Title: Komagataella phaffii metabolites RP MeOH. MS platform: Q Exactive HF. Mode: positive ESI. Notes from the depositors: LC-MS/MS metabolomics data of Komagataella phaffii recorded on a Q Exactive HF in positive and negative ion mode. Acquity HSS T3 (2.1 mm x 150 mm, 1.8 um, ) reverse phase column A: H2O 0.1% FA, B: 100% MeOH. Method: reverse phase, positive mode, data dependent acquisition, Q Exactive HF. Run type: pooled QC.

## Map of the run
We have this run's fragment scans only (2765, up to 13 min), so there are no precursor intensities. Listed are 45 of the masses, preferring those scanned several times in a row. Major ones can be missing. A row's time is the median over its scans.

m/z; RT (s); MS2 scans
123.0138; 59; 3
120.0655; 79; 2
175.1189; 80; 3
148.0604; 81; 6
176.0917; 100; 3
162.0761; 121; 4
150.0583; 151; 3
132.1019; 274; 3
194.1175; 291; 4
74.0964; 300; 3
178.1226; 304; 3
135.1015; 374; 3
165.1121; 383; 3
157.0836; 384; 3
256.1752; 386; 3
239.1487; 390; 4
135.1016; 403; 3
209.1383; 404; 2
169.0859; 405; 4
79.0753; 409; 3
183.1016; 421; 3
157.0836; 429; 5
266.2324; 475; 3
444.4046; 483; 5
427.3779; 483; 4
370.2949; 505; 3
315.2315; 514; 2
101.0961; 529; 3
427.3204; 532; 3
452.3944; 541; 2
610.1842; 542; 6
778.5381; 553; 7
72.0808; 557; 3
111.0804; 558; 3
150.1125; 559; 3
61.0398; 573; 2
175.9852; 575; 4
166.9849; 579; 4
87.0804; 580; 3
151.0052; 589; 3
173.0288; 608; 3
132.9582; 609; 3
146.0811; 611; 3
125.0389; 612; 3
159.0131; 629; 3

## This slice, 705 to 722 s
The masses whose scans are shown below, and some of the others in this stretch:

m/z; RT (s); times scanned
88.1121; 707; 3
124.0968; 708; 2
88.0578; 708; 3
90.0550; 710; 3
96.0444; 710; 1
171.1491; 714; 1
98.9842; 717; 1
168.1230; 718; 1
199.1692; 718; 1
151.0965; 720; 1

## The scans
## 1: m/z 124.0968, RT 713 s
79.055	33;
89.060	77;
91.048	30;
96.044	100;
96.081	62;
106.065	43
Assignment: Ion formula probably C4H14NO3+.

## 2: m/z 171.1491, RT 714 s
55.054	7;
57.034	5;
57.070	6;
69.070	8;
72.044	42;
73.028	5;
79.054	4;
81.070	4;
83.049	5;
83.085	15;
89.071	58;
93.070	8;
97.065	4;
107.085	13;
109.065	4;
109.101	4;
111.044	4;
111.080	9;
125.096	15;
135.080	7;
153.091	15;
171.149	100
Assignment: [M+H]+ of C9H18N2O; best candidate, uncertain: 3-Cyclohexyl-1,1-dimethylurea, CN(C)C(=O)NC1CCCCC1. This scan alone may not settle the call.
Structure candidates for C9H18N2O [M+H]+, most likely first:
- 0.52 3-Cyclohexyl-1,1-dimethylurea, CN(C)C(=O)NC1CCCCC1
- 0.03 N,N,4,4,6-pentamethyl-5,6-dihydro-1,3-oxazin-2-amine, CC1CC(C)(C)N=C(N(C)C)O1
- 0.45 other
Peak assignments:
- 55.054: C4H7+ (C5H12N2O lost)
- 57.034: C3H5O+ (C6H14N2 lost)
- 57.070: C4H9+ (C5H10N2O lost)
- 69.070: C5H9+ (C4H10N2O lost)
- 72.044: C3H6NO+ (C6H13N lost)
- 79.054: C6H7+
- 81.070: C6H9+ (C3H10N2O lost)
- 83.049: C5H7O+ (C4H12N2 lost)
- 83.085: C6H11+ (C3H8N2O lost)
- 89.071: C3H9N2O+ (C6H10 lost)
- 93.070: C7H9+
- 97.065: C6H9O+ (C3H10N2 lost)
- 107.085: C8H11+
- 109.101: C8H13+ (CH6N2O lost)
- 111.080: C7H11O+ (C2H8N2 lost)
- 125.096: C8H13O+ (CH6N2 lost)
- 171.149: C9H19N2O+ (precursor)

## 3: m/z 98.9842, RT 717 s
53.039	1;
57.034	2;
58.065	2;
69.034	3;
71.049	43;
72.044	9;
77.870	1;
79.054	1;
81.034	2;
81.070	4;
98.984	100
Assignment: No confident formula. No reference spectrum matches.

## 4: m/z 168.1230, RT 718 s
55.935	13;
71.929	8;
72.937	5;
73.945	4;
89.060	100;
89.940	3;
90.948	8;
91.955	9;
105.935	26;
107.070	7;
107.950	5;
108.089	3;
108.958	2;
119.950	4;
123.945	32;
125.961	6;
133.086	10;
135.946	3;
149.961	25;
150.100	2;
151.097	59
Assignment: [M+NH4]+ of C6H14O4; a weak lead is Triethylene glycol, OCCOCCOCCO or something close to it. Likely class: Organooxygen compounds.
Structure candidates for C6H14O4 [M+NH4]+, most likely first:
- 0.48 Triethylene glycol, OCCOCCOCCO
- 0.52 other
Peak assignments:
- 89.060: C4H9O2+
- 107.070: C4H11O3+ (C2H7NO lost)
- 133.086: C6H13O3+ (H2O + NH3 lost)
- 151.097: C6H15O4+ (NH3 lost)

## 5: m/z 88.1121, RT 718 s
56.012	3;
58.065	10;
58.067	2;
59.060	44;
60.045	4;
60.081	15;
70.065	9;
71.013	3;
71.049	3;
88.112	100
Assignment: Likely formula C5H13N ([M+H]+, ion C5H14N+).

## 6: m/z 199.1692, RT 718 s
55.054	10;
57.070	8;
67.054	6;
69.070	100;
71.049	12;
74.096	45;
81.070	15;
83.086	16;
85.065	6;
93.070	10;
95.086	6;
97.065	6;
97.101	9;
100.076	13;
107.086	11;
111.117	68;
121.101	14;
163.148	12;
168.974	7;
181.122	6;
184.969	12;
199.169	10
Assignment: Likely formula C12H22O2 ([M+H]+, ion C12H23O2+).
Peak assignments:
- 55.054: C4H7+ (C8H16O2 lost)
- 57.070: C4H9+ (C8H14O2 lost)
- 67.054: C5H7+ (C7H16O2 lost)
- 69.070: C5H9+ (C7H14O2 lost)
- 71.049: C4H7O+ (C8H16O lost)
- 81.070: C6H9+ (C6H14O2 lost)
- 83.086: C6H11+ (C6H12O2 lost)
- 85.065: C5H9O+ (C7H14O lost)
- 93.070: C7H9+
- 95.086: C7H11+ (C5H12O2 lost)
- 97.065: C6H9O+ (C6H14O lost)
- 97.101: C7H13+ (C5H10O2 lost)
- 107.086: C8H11+
- 111.117: C8H15+ (C4H8O2 lost)
- 121.101: C9H13+
- 163.148: C12H19+ (2 H2O lost)
- 199.169: C12H23O2+ (precursor)

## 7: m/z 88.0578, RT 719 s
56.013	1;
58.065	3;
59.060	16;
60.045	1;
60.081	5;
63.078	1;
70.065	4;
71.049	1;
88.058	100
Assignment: No confident formula. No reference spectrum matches.

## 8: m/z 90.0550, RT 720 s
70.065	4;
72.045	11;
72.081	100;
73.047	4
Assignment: The ion is C3H8NO2+.

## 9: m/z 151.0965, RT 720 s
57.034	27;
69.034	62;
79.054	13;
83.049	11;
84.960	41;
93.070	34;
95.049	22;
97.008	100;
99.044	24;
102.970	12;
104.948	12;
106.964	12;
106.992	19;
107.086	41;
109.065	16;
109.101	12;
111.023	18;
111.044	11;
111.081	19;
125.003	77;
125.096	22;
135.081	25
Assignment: Likely formula C6H14O4 ([M+H]+, ion C6H15O4+). Some main peaks are unassigned, so the spectrum may be mixed.

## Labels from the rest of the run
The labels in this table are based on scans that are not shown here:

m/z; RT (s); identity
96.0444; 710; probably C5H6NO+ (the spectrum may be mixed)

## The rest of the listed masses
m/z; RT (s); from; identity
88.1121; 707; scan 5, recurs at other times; probably C5H13N [M+H]+ (perhaps background, or a peak's tail)
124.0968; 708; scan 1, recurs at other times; tentatively C4H14NO3+ (perhaps background, or a peak's tail)
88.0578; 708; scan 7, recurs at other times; unknown (perhaps background, or a peak's tail)
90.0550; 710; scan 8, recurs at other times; probably C3H8NO2+ (perhaps background, or a peak's tail)
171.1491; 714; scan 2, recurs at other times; tentatively 3-Cyclohexyl-1,1-dimethylurea, C9H18N2O [M+H]+ (perhaps background, or a peak's tail)
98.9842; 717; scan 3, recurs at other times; unknown (perhaps background, or a peak's tail)
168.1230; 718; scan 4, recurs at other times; tentatively Triethylene glycol or an isomer, C6H14O4 [M+NH4]+, usually a lab contaminant (perhaps background, or a peak's tail)
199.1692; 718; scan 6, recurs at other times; probably C12H22O2 [M+H]+ (perhaps background, or a peak's tail)
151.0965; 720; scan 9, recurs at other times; probably C6H14O4 [M+H]+ (the spectrum may be mixed) (perhaps background, or a peak's tail)